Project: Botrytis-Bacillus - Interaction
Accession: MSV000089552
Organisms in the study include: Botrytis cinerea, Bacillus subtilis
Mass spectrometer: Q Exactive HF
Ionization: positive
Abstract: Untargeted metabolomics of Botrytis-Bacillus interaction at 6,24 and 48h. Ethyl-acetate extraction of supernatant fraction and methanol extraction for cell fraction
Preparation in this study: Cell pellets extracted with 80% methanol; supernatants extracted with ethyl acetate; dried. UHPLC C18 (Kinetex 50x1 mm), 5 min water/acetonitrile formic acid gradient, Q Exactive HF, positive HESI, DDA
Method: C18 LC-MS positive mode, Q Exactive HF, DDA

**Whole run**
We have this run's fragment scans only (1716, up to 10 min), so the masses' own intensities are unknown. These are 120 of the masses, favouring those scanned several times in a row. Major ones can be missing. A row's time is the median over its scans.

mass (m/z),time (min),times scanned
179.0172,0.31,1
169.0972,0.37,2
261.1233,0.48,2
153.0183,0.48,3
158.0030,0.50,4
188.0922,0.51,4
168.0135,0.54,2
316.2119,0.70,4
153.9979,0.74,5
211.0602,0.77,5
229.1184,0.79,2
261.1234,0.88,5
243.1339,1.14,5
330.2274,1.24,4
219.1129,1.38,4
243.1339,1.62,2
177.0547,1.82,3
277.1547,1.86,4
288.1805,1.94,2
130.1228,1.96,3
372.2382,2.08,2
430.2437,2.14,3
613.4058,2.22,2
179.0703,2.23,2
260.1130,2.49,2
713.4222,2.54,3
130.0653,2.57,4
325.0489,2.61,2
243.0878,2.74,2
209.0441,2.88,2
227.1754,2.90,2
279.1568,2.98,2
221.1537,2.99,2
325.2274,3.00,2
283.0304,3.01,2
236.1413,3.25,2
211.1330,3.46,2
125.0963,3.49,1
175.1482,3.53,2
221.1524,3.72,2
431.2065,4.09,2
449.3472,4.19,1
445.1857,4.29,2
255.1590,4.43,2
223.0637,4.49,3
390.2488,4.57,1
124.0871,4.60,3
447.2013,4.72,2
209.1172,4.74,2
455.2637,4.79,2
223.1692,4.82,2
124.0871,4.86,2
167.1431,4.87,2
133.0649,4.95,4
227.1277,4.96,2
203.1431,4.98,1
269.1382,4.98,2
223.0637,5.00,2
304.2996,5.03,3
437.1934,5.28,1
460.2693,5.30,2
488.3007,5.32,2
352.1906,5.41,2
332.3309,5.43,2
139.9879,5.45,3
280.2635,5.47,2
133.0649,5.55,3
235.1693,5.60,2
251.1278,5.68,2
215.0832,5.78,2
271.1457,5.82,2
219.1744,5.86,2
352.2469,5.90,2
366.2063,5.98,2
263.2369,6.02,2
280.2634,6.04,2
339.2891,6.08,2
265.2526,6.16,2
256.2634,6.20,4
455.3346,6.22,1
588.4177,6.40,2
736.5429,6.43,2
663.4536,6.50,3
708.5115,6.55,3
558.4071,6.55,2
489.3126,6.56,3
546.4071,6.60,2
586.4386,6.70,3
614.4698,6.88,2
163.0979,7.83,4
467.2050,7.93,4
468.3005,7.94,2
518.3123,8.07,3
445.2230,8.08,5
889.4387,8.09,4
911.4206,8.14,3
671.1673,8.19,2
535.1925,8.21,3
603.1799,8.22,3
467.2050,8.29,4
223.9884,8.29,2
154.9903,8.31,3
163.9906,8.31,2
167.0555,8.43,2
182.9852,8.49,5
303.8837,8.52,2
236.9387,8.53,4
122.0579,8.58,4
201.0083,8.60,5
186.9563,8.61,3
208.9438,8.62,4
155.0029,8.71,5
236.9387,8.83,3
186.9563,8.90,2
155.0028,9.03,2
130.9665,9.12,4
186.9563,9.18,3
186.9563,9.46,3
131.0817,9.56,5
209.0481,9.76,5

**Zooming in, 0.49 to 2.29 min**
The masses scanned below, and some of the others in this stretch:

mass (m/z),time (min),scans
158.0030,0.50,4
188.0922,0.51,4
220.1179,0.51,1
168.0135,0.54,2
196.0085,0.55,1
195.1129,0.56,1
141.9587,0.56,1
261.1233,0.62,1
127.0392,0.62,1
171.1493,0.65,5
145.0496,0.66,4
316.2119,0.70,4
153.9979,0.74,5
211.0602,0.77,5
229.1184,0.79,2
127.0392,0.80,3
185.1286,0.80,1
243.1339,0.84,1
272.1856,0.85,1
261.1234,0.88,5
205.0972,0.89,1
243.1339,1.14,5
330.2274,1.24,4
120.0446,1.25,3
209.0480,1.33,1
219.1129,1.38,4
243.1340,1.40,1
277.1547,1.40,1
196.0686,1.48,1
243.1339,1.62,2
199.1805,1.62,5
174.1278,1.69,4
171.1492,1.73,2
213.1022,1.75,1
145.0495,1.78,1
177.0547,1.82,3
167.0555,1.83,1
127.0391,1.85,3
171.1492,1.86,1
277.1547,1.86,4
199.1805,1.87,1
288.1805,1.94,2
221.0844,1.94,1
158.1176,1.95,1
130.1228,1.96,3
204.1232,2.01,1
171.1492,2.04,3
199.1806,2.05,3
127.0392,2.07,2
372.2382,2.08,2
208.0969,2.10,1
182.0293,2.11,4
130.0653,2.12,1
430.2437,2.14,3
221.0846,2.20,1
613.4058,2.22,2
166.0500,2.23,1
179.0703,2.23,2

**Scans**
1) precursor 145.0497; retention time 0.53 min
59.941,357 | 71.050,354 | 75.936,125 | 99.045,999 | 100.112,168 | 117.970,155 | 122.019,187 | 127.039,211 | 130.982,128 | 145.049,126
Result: Composition C6H9O4+; not identified further. Possibly formed in the source. Confidence 1.00.
Assigned peaks: m/z 71.050 C4H7O+ | m/z 99.045 C5H7O2+ | m/z 127.039 C6H7O3+ | m/z 145.049 precursor

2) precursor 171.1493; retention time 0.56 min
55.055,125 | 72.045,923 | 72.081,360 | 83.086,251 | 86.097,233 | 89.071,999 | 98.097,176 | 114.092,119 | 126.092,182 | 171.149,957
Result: Ion C9H19N2O+, likely [M+H]+ of C9H18N2O; structure open. Confidence 0.93.
Assigned peaks: m/z 55.055 C4H7+ | m/z 72.045 C3H6NO+ | m/z 72.081 C4H10N+ | m/z 83.086 C6H11+ | m/z 86.097 C5H12N+ | m/z 89.071 C3H9N2O+ | m/z 98.097 C6H12N+ | m/z 114.092 C6H12NO+ | m/z 126.092 C7H12NO+ | m/z 171.149 precursor
Ranked candidates for C9H18N2O [M+H]+: 3-Cyclohexyl-1,1-dimethylurea, CN(C)C(=O)NC1CCCCC1 0.37 | not listed 0.63

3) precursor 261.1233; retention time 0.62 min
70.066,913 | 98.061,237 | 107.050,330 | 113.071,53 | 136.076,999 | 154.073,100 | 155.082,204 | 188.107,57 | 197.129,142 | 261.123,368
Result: [M+H]+ of cyclo(tyrosyl-prolyl) (C14H16N2O3); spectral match. O=C1C(Cc2ccc(O)cc2)N=C(O)C2CCCN12 A positional isomer or stereoisomer could give the same spectrum.
Assigned peaks: m/z 70.066 C4H8N+ pyrrolinium (proline/pyrrolidine immonium) | m/z 98.061 C5H8NO+ | m/z 107.050 C7H7O+ hydroxybenzyl | m/z 113.071 C5H9N2O+ | m/z 136.076 C8H10NO+ tyrosine immonium | m/z 154.073 C7H10N2O2+• | m/z 155.082 C7H11N2O2+ (*C1N=C(O)C2CCCN2C1=O) | m/z 188.107 C12H14NO+ | m/z 261.123 precursor

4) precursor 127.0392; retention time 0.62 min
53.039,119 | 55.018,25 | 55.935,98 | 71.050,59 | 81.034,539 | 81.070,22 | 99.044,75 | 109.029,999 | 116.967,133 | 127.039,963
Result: Composition C6H7O3+; not identified further. Confidence 1.00.
Assigned peaks: m/z 53.039 C4H5+ | m/z 71.050 C4H7O+ | m/z 81.034 C5H5O+ | m/z 99.044 C5H7O2+ | m/z 109.029 C6H5O2+ | m/z 127.039 precursor

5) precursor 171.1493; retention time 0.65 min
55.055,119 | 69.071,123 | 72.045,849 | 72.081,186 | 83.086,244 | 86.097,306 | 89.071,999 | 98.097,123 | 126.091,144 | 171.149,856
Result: Ion C9H19N2O+, likely [M+H]+ of C9H18N2O; structure open. Confidence 0.94.
Assigned peaks: m/z 55.055 C4H7+ | m/z 69.071 C5H9+ | m/z 72.045 C3H6NO+ | m/z 72.081 C4H10N+ | m/z 83.086 C6H11+ | m/z 86.097 C5H12N+ | m/z 89.071 C3H9N2O+ | m/z 98.097 C6H12N+ | m/z 126.091 C7H12NO+ | m/z 171.149 precursor
Ranked candidates for C9H18N2O [M+H]+: 3-Cyclohexyl-1,1-dimethylurea, CN(C)C(=O)NC1CCCCC1 0.37 | not listed 0.63

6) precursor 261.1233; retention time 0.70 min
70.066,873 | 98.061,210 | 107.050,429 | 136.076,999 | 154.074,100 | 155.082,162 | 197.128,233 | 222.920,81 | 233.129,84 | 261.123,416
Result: Neutral formula C14H16N2O3 ([M+H]+); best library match cyclo(tyrosyl-prolyl), SMILES O=C1C(Cc2ccc(O)cc2)N=C(O)C2CCCN12.
Assigned peaks: m/z 70.066 C4H8N+ pyrrolinium (proline/pyrrolidine immonium) | m/z 98.061 C5H8NO+ | m/z 107.050 C7H7O+ hydroxybenzyl | m/z 136.076 C8H10NO+ tyrosine immonium | m/z 154.074 C7H10N2O2+• | m/z 155.082 C7H11N2O2+ (*C1N=C(O)C2CCCN2C1=O) | m/z 233.129 C13H17N2O2+ | m/z 261.123 precursor

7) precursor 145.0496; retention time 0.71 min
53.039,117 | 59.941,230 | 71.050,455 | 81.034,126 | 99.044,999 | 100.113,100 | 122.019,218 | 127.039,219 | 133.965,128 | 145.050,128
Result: Composition C6H9O4+; not identified further. Possibly formed in the source. Confidence 1.00.
Assigned peaks: m/z 53.039 C4H5+ | m/z 71.050 C4H7O+ | m/z 81.034 C5H5O+ | m/z 99.044 C5H7O2+ | m/z 127.039 C6H7O3+ | m/z 145.050 precursor

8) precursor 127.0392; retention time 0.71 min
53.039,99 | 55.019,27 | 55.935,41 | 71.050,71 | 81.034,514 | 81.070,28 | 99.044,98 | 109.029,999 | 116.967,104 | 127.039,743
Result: Composition C6H7O3+; not identified further. Confidence 1.00.
Assigned peaks: m/z 53.039 C4H5+ | m/z 71.050 C4H7O+ | m/z 81.034 C5H5O+ | m/z 99.044 C5H7O2+ | m/z 109.029 C6H5O2+ | m/z 127.039 precursor

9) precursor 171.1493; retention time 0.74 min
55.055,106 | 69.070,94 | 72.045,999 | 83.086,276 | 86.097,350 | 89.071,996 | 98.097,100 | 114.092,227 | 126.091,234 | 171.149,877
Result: Ion C9H19N2O+, likely [M+H]+ of C9H18N2O; structure open. Confidence 0.93.
Assigned peaks: m/z 55.055 C4H7+ | m/z 69.070 C5H9+ | m/z 72.045 C3H6NO+ | m/z 83.086 C6H11+ | m/z 86.097 C5H12N+ | m/z 89.071 C3H9N2O+ | m/z 98.097 C6H12N+ | m/z 114.092 C6H12NO+ | m/z 126.091 C7H12NO+ | m/z 171.149 precursor
Ranked candidates for C9H18N2O [M+H]+: 3-Cyclohexyl-1,1-dimethylurea, CN(C)C(=O)NC1CCCCC1 0.37 | not listed 0.63

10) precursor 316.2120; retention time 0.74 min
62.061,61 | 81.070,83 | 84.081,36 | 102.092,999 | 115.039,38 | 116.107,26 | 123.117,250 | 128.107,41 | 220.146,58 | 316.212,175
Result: Ion C16H30NO5+, likely [M+H]+ of C16H29NO5; structure open. Confidence 0.90. Likely class: Fatty Acyls.
Assigned peaks: m/z 62.061 C2H8NO+ | m/z 81.070 C6H9+ | m/z 102.092 C5H12NO+ | m/z 123.117 C9H15+ | m/z 128.107 C7H14NO+ | m/z 316.212 precursor
Ranked candidates for C16H29NO5 [M+H]+: COC(=O)CCC(=O)OCCN1C(C)(C)CC(O)CC1(C)C 0.11 | CC1(C)CC(OC(=O)CCCC(=O)O)CC(C)(C)N1CCO (in silico) 0.03 | COC(=O)CCC(=O)OC1CC(C)(C)N(CCO)C(C)(C)C1 (in silico) 0.03 | not listed 0.83

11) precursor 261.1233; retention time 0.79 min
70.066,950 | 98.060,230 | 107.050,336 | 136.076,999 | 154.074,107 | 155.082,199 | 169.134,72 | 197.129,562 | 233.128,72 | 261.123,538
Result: cyclo(tyrosyl-prolyl), C14H16N2O3, [M+H]+, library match (level 2). SMILES O=C1C(Cc2ccc(O)cc2)N=C(O)C2CCCN12.
Assigned peaks: m/z 70.066 C4H8N+ pyrrolinium (proline/pyrrolidine immonium) | m/z 98.060 C5H8NO+ | m/z 107.050 C7H7O+ hydroxybenzyl | m/z 136.076 C8H10NO+ tyrosine immonium | m/z 154.074 C7H10N2O2+• | m/z 155.082 C7H11N2O2+ (*C1N=C(O)C2CCCN2C1=O) | m/z 233.128 C13H17N2O2+ | m/z 261.123 precursor

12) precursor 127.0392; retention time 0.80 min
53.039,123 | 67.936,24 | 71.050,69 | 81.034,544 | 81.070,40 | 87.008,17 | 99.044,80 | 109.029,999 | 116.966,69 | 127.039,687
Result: Composition C6H7O3+; not identified further. Confidence 1.00.
Assigned peaks: m/z 53.039 C4H5+ | m/z 71.050 C4H7O+ | m/z 81.034 C5H5O+ | m/z 99.044 C5H7O2+ | m/z 109.029 C6H5O2+ | m/z 127.039 precursor

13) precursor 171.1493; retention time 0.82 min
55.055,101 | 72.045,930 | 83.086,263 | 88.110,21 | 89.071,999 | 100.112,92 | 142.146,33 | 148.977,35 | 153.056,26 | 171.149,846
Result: Ion C9H19N2O+, likely [M+H]+ of C9H18N2O; structure open. Confidence 0.90.
Assigned peaks: m/z 55.055 C4H7+ | m/z 72.045 C3H6NO+ | m/z 83.086 C6H11+ | m/z 89.071 C3H9N2O+ | m/z 100.112 C6H14N+ | m/z 171.149 precursor
Ranked candidates for C9H18N2O [M+H]+: 3-Cyclohexyl-1,1-dimethylurea, CN(C)C(=O)NC1CCCCC1 0.28 | not listed 0.72

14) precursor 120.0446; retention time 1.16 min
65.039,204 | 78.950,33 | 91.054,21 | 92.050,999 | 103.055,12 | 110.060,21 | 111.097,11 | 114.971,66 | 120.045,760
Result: [M+H-H2O]+ of C7H7NO2; best candidate, uncertain: 2-Aminobenzoic acid, Nc1ccccc1C(=O)O. Confidence 0.66.
Assigned peaks: m/z 65.039 C5H5+ | m/z 92.050 C6H6N+ | m/z 120.045 precursor
Ranked candidates for C7H7NO2 [M+H-H2O]+: 2-Aminobenzoic acid, Nc1ccccc1C(=O)O 0.66 | not listed 0.34

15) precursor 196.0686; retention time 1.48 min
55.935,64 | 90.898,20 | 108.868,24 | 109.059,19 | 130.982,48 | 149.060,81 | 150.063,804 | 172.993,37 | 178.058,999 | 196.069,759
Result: Composition C10H11O4+; not identified further. The selected precursor is its M+1 isotope peak.

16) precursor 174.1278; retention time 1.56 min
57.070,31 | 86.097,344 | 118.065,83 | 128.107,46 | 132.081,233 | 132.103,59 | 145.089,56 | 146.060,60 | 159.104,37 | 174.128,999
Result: Composition C12H16N+; not identified further. Confidence 1.00.
Assigned peaks: m/z 57.070 C4H9+ | m/z 86.097 C5H12N+ | m/z 118.065 C8H8N+ | m/z 132.081 C9H10N+ | m/z 145.089 C10H11N+• | m/z 159.104 C11H13N+• | m/z 174.128 precursor
Ranked candidates for C12H15N [M+H]+: 2,2,4-Trimethyl-1,2-dihydroquinoline, CC1=CC(C)(C)Nc2ccccc21 0.35 | not listed 0.65

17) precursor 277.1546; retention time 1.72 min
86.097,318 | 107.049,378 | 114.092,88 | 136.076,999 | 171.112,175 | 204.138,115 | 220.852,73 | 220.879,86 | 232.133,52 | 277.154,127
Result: C15H20N2O3, [M+H]+: Cyclo(Tyr-Leu) or an isomer (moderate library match). C1(=O)NC(Cc2ccc(O)cc2)C(=O)NC1CC(C)C.
Assigned peaks: m/z 86.097 C5H12N+ | m/z 107.049 C7H7O+ | m/z 114.092 C6H12NO+ | m/z 136.076 C8H10NO+ | m/z 204.138 C13H18NO+ | m/z 277.154 precursor

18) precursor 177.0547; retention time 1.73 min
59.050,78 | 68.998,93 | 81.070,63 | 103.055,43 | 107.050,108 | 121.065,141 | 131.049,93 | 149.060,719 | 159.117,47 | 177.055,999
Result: Composition C10H9O3+; not identified further. Confidence 1.00.
Assigned peaks: m/z 68.998 C3HO2+ | m/z 103.055 C8H7+ | m/z 107.050 C7H7O+ | m/z 121.065 C8H9O+ | m/z 131.049 C9H7O+ | m/z 149.060 C9H9O2+ | m/z 177.055 precursor

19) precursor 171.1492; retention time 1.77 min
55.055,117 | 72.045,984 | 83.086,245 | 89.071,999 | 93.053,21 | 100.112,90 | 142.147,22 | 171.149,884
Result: Ion C9H19N2O+, likely [M+H]+ of C9H18N2O; structure open. Confidence 0.90.
Assigned peaks: m/z 55.055 C4H7+ | m/z 72.045 C3H6NO+ | m/z 83.086 C6H11+ | m/z 89.071 C3H9N2O+ | m/z 100.112 C6H14N+ | m/z 171.149 precursor
Ranked candidates for C9H18N2O [M+H]+: 3-Cyclohexyl-1,1-dimethylurea, CN(C)C(=O)NC1CCCCC1 0.28 | not listed 0.72

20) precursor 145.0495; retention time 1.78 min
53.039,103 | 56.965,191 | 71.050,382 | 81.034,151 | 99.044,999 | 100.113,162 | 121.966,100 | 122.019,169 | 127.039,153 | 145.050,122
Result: Composition C6H9O4+; not identified further. Possibly formed in the source. Confidence 1.00.
Assigned peaks: m/z 53.039 C4H5+ | m/z 71.050 C4H7O+ | m/z 81.034 C5H5O+ | m/z 99.044 C5H7O2+ | m/z 127.039 C6H7O3+ | m/z 145.050 precursor

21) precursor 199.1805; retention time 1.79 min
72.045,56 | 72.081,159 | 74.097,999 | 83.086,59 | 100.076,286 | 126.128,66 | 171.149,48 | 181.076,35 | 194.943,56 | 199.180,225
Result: Ion C11H23N2O+, likely [M+H]+ of C11H22N2O; structure open. Confidence 0.94.
Assigned peaks: m/z 72.045 C3H6NO+ | m/z 72.081 C4H10N+ | m/z 74.097 C4H12N+ | m/z 83.086 C6H11+ | m/z 100.076 C5H10NO+ | m/z 126.128 C8H16N+ | m/z 171.149 C9H19N2O+ | m/z 199.180 precursor
Ranked candidates for C11H22N2O [M+H]+: 3-cyclohexyl-1,1-diethylurea, CCN(CC)C(=O)NC1CCCCC1 0.41 | not listed 0.59

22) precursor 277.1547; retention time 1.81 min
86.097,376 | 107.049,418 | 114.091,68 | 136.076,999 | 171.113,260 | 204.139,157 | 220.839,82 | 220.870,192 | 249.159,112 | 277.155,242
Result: [M+H]+ of Cyclo(Tyr-Leu) (C15H20N2O3); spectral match. c1cc(O)ccc1CC1NC(=O)C(CC(C)C)NC1=O Isomers are not excluded.
Assigned peaks: m/z 86.097 C5H12N+ | m/z 107.049 C7H7O+ | m/z 136.076 C8H10NO+ | m/z 171.113 C8H15N2O2+ | m/z 204.139 C13H18NO+ | m/z 277.155 precursor

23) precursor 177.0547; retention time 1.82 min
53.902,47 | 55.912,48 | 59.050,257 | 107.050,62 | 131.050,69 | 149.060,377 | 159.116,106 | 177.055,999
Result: Composition C10H9O3+; not identified further. Confidence 1.00.
Assigned peaks: m/z 107.050 C7H7O+ | m/z 131.050 C9H7O+ | m/z 149.060 C9H9O2+ | m/z 177.055 precursor
Ranked candidates for C10H8O3 [M+H]+: Naphthalene-1,4,5-triol, Oc1ccc(O)c2c(O)cccc12 0.13 | not listed 0.87

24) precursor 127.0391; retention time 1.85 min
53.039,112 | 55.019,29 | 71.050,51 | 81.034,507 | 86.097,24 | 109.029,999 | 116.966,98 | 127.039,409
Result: Composition C6H7O3+; not identified further. Confidence 1.00.
Assigned peaks: m/z 53.039 C4H5+ | m/z 71.050 C4H7O+ | m/z 81.034 C5H5O+ | m/z 109.029 C6H5O2+ | m/z 127.039 precursor

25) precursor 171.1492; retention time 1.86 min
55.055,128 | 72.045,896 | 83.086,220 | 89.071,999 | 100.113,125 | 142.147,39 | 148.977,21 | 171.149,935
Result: Ion C9H19N2O+, likely [M+H]+ of C9H18N2O; structure open. Confidence 0.90.
Assigned peaks: m/z 55.055 C4H7+ | m/z 72.045 C3H6NO+ | m/z 83.086 C6H11+ | m/z 89.071 C3H9N2O+ | m/z 100.113 C6H14N+ | m/z 171.149 precursor
Ranked candidates for C9H18N2O [M+H]+: 3-Cyclohexyl-1,1-dimethylurea, CN(C)C(=O)NC1CCCCC1 0.28 | not listed 0.72

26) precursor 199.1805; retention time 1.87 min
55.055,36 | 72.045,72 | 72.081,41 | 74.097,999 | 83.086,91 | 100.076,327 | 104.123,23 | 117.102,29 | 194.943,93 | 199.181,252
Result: Ion C11H23N2O+, likely [M+H]+ of C11H22N2O; structure open. Confidence 0.95.
Assigned peaks: m/z 72.045 C3H6NO+ | m/z 72.081 C4H10N+ | m/z 74.097 C4H12N+ | m/z 83.086 C6H11+ | m/z 100.076 C5H10NO+ | m/z 199.181 precursor
Ranked candidates for C11H22N2O [M+H]+: 3-cyclohexyl-1,1-diethylurea, CCN(CC)C(=O)NC1CCCCC1 0.20 | not listed 0.80

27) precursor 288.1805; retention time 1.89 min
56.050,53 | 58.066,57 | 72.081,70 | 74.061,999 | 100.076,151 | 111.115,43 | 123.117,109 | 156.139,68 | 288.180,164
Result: Ion C14H26NO5+, likely [M+H]+ of C14H25NO5; structure open. Confidence 0.99.
Assigned peaks: m/z 56.050 C3H6N+ | m/z 58.066 C3H8N+ | m/z 72.081 C4H10N+ | m/z 74.061 C3H8NO+ | m/z 100.076 C5H10NO+ | m/z 123.117 C9H15+ | m/z 156.139 C9H18NO+ | m/z 288.180 precursor
Ranked candidates for C14H25NO5 [M+H]+: COC(=O)CCC(=O)OC1CC(C)(C)N(O)C(C)(C)C1 0.16 | CC1(C)CC(OC(=O)CCCC(=O)O)CC(C)(C)N1O (in silico) 0.11 | CC(CC(=O)O)C(=O)OC1CC(C)(C)N(O)C(C)(C)C1 0.04 | not listed 0.69

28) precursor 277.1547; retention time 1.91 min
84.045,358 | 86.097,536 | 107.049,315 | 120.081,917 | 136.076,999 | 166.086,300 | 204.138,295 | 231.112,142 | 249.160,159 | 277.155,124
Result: Composition C15H21N2O3+; not identified further. Confidence 1.00.
Assigned peaks: m/z 84.045 C4H6NO+ | m/z 86.097 C5H12N+ | m/z 107.049 C7H7O+ | m/z 120.081 C8H10N+ | m/z 136.076 C8H10NO+ | m/z 166.086 C9H12NO2+ | m/z 249.160 C14H21N2O2+ | m/z 277.155 precursor
Ranked candidates: Cyclo(Tyr-Leu), CC(C)CC1NC(=O)C(Cc2ccc(O)cc2)NC1=O as [M+H]+ 0.22 | CCC(C)C1NC(=O)C(Cc2ccc(O)cc2)NC1=O as [M+H]+ 0.21 | H-Leu-Tyr-OH, CC(C)CC(N)C(=O)NC(Cc1ccc(O)cc1)C(=O)O as [M+H-H2O]+ 0.03 | not listed 0.54

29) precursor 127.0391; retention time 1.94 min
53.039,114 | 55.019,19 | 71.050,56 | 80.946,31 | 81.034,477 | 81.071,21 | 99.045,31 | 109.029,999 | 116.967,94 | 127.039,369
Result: Composition C6H7O3+; not identified further. Confidence 1.00.
Assigned peaks: m/z 53.039 C4H5+ | m/z 71.050 C4H7O+ | m/z 81.034 C5H5O+ | m/z 109.029 C6H5O2+ | m/z 127.039 precursor

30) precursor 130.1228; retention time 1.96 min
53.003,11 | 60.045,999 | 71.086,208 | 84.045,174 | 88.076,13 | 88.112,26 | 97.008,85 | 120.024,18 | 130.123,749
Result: Ion C7H16NO+, likely [M+H]+ of C7H15NO; structure open. Confidence 0.95.
Assigned peaks: m/z 60.045 C2H6NO+ | m/z 71.086 C5H11+ | m/z 130.123 precursor
Ranked candidates for C7H15NO [M+H]+: N-(2-methylbutyl)acetamide, CCC(C)CNC(C)=O 0.11 | N-pentylacetamide, CCCCCNC(C)=O 0.09 | N-(3-Methylbutyl)acetamide, CC(=O)NCCC(C)C 0.07 | not listed 0.73

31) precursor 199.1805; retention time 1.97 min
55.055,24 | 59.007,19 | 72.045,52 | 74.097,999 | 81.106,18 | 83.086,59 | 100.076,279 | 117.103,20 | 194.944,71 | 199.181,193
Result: Ion C11H23N2O+, likely [M+H]+ of C11H22N2O; structure open. Confidence 0.96. Likely class: Organic carbonic acids and derivatives.
Assigned peaks: m/z 72.045 C3H6NO+ | m/z 74.097 C4H12N+ | m/z 83.086 C6H11+ | m/z 100.076 C5H10NO+ | m/z 199.181 precursor
Ranked candidates for C11H22N2O [M+H]+: 3-cyclohexyl-1,1-diethylurea, CCN(CC)C(=O)NC1CCCCC1 0.20 | not listed 0.80

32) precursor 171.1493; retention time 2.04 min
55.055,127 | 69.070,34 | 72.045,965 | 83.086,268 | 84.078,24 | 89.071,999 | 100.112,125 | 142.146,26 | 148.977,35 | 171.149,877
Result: Ion C9H19N2O+, likely [M+H]+ of C9H18N2O; structure open. Confidence 0.90.
Assigned peaks: m/z 55.055 C4H7+ | m/z 72.045 C3H6NO+ | m/z 83.086 C6H11+ | m/z 89.071 C3H9N2O+ | m/z 100.112 C6H14N+ | m/z 171.149 precursor
Ranked candidates for C9H18N2O [M+H]+: 3-Cyclohexyl-1,1-dimethylurea, CN(C)C(=O)NC1CCCCC1 0.28 | not listed 0.72

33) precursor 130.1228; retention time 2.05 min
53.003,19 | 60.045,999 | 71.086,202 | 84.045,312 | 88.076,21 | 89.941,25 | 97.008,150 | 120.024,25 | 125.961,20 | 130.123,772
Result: Ion C7H16NO+, likely [M+H]+ of C7H15NO; structure open. Confidence 0.96.
Assigned peaks: m/z 60.045 C2H6NO+ | m/z 71.086 C5H11+ | m/z 130.123 precursor
Ranked candidates for C7H15NO [M+H]+: N-(2-methylbutyl)acetamide, CCC(C)CNC(C)=O 0.11 | N-pentylacetamide, CCCCCNC(C)=O 0.09 | N-(3-Methylbutyl)acetamide, CC(=O)NCCC(C)C 0.07 | not listed 0.73

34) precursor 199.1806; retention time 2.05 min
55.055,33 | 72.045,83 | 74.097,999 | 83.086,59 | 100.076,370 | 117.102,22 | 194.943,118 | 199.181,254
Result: Ion C11H23N2O+, likely [M+H]+ of C11H22N2O; structure open. Confidence 0.96.
Assigned peaks: m/z 72.045 C3H6NO+ | m/z 74.097 C4H12N+ | m/z 83.086 C6H11+ | m/z 100.076 C5H10NO+ | m/z 199.181 precursor
Ranked candidates for C11H22N2O [M+H]+: 3-cyclohexyl-1,1-diethylurea, CCN(CC)C(=O)NC1CCCCC1 0.20 | not listed 0.80

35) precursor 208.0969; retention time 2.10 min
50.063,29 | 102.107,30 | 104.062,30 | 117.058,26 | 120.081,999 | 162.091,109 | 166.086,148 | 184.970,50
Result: [M+H]+ of C11H13NO3: N-acetylphenylalanine, CC(=O)NC(Cc1ccccc1)C(=O)O. Confidence 0.91.
Assigned peaks: m/z 120.081 C8H10N+ phenylalanine immonium | m/z 162.091 C10H12NO+ | m/z 166.086 C9H12NO2+
Ranked candidates for C11H13NO3 [M+H]+: N-acetylphenylalanine, CC(=O)NC(Cc1ccccc1)C(=O)O 0.91 | not listed 0.09

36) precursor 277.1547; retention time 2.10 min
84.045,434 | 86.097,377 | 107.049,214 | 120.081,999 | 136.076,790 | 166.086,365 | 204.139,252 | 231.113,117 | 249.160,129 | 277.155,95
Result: Composition C15H21N2O3+; not identified further. Confidence 1.00.
Assigned peaks: m/z 84.045 C4H6NO+ | m/z 86.097 C5H12N+ | m/z 107.049 C7H7O+ | m/z 120.081 C8H10N+ | m/z 136.076 C8H10NO+ | m/z 166.086 C9H12NO2+ | m/z 204.139 C13H18NO+ | m/z 231.113 C13H15N2O2+ | m/z 249.160 C14H21N2O2+ | m/z 277.155 precursor
Ranked candidates: Cyclo(Tyr-Leu), CC(C)CC1NC(=O)C(Cc2ccc(O)cc2)NC1=O as [M+H]+ 0.22 | CCC(C)C1NC(=O)C(Cc2ccc(O)cc2)NC1=O as [M+H]+ 0.21 | H-Leu-Tyr-OH, CC(C)CC(N)C(=O)NC(Cc1ccc(O)cc1)C(=O)O as [M+H-H2O]+ 0.03 | not listed 0.54

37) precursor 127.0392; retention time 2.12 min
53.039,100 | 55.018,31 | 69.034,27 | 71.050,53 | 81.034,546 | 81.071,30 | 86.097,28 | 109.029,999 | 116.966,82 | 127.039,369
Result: Composition C6H7O3+; not identified further. Confidence 1.00.
Assigned peaks: m/z 53.039 C4H5+ | m/z 71.050 C4H7O+ | m/z 81.034 C5H5O+ | m/z 109.029 C6H5O2+ | m/z 127.039 precursor

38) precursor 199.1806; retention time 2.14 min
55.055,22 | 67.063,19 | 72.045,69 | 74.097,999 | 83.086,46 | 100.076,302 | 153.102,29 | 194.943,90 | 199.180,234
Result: Ion C11H23N2O+, likely [M+H]+ of C11H22N2O; structure open. Confidence 0.96. Likely class: Organic carbonic acids and derivatives.
Assigned peaks: m/z 72.045 C3H6NO+ | m/z 74.097 C4H12N+ | m/z 83.086 C6H11+ | m/z 100.076 C5H10NO+ | m/z 199.180 precursor
Ranked candidates for C11H22N2O [M+H]+: 3-cyclohexyl-1,1-diethylurea, CCN(CC)C(=O)NC1CCCCC1 0.20 | not listed 0.80

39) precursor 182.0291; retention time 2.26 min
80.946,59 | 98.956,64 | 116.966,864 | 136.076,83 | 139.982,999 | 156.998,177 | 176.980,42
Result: Likely inorganic or metal-containing ion. Confidence 0.80.

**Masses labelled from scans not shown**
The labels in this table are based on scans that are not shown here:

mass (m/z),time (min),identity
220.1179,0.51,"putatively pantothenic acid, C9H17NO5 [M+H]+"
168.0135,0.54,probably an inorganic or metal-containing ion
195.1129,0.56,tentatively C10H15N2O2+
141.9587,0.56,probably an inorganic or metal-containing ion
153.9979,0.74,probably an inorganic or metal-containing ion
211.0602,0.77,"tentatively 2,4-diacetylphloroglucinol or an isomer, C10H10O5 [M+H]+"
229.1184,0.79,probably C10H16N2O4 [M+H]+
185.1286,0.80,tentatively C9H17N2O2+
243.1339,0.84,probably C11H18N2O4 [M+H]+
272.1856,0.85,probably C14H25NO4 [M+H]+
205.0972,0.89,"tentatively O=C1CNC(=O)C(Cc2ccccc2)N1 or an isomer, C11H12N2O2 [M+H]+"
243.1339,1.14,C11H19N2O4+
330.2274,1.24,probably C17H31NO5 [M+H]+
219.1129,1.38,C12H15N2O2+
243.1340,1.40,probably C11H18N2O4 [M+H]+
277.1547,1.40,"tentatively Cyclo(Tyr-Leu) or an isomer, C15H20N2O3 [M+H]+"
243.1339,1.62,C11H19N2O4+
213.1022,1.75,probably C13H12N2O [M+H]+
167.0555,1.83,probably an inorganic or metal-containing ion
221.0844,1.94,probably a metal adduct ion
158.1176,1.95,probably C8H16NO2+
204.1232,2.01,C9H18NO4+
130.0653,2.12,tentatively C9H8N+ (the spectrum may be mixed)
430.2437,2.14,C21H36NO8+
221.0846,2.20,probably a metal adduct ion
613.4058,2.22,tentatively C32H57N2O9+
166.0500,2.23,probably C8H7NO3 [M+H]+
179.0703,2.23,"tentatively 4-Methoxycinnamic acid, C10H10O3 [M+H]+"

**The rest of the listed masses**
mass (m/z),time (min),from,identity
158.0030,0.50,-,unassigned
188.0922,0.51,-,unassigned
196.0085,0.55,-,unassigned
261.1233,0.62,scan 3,"putatively cyclo(tyrosyl-prolyl), C14H16N2O3 [M+H]+"
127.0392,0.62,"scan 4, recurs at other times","C6H7O3+ (perhaps background, or a peak's tail)"
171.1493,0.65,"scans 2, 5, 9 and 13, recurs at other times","probably C9H18N2O [M+H]+ (perhaps background, or a peak's tail)"
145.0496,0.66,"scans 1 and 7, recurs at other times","C6H9O4+ (perhaps background, or a peak's tail)"
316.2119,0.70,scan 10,probably C16H29NO5 [M+H]+
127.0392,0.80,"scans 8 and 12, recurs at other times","C6H7O3+ (perhaps background, or a peak's tail)"
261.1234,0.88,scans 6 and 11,"putatively cyclo(tyrosyl-prolyl), C14H16N2O3 [M+H]+"
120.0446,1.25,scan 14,"tentatively 2-Aminobenzoic acid, C7H7NO2 [M+H-H2O]+"
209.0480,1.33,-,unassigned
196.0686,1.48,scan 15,perhaps an isotope peak of C10H11O4+
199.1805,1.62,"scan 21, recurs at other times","probably C11H22N2O [M+H]+ (perhaps background, or a peak's tail)"
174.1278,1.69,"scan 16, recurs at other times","C12H16N+ (perhaps background, or a peak's tail)"
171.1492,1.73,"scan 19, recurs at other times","probably C9H18N2O [M+H]+ (perhaps background, or a peak's tail)"
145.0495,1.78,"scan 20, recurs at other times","C6H9O4+ (perhaps background, or a peak's tail)"
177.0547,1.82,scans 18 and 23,C10H9O3+
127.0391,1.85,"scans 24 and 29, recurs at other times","C6H7O3+ (perhaps background, or a peak's tail)"
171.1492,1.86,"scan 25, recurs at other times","probably C9H18N2O [M+H]+ (perhaps background, or a peak's tail)"
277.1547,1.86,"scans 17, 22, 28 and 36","putatively Cyclo(Tyr-Leu) or an isomer, C15H20N2O3 [M+H]+"
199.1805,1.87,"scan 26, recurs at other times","probably C11H22N2O [M+H]+ (perhaps background, or a peak's tail)"
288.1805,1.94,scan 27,probably C14H25NO5 [M+H]+
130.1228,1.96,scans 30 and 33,probably C7H15NO [M+H]+
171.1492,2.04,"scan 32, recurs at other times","probably C9H18N2O [M+H]+ (perhaps background, or a peak's tail)"
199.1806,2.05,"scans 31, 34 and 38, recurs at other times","probably C11H22N2O [M+H]+ (perhaps background, or a peak's tail)"
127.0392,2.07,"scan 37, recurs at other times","C6H7O3+ (perhaps background, or a peak's tail)"
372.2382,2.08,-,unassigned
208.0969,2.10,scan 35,"N-acetylphenylalanine, C11H13NO3 [M+H]+"
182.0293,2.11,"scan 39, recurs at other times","probably an inorganic or metal-containing ion (perhaps background, or a peak's tail)"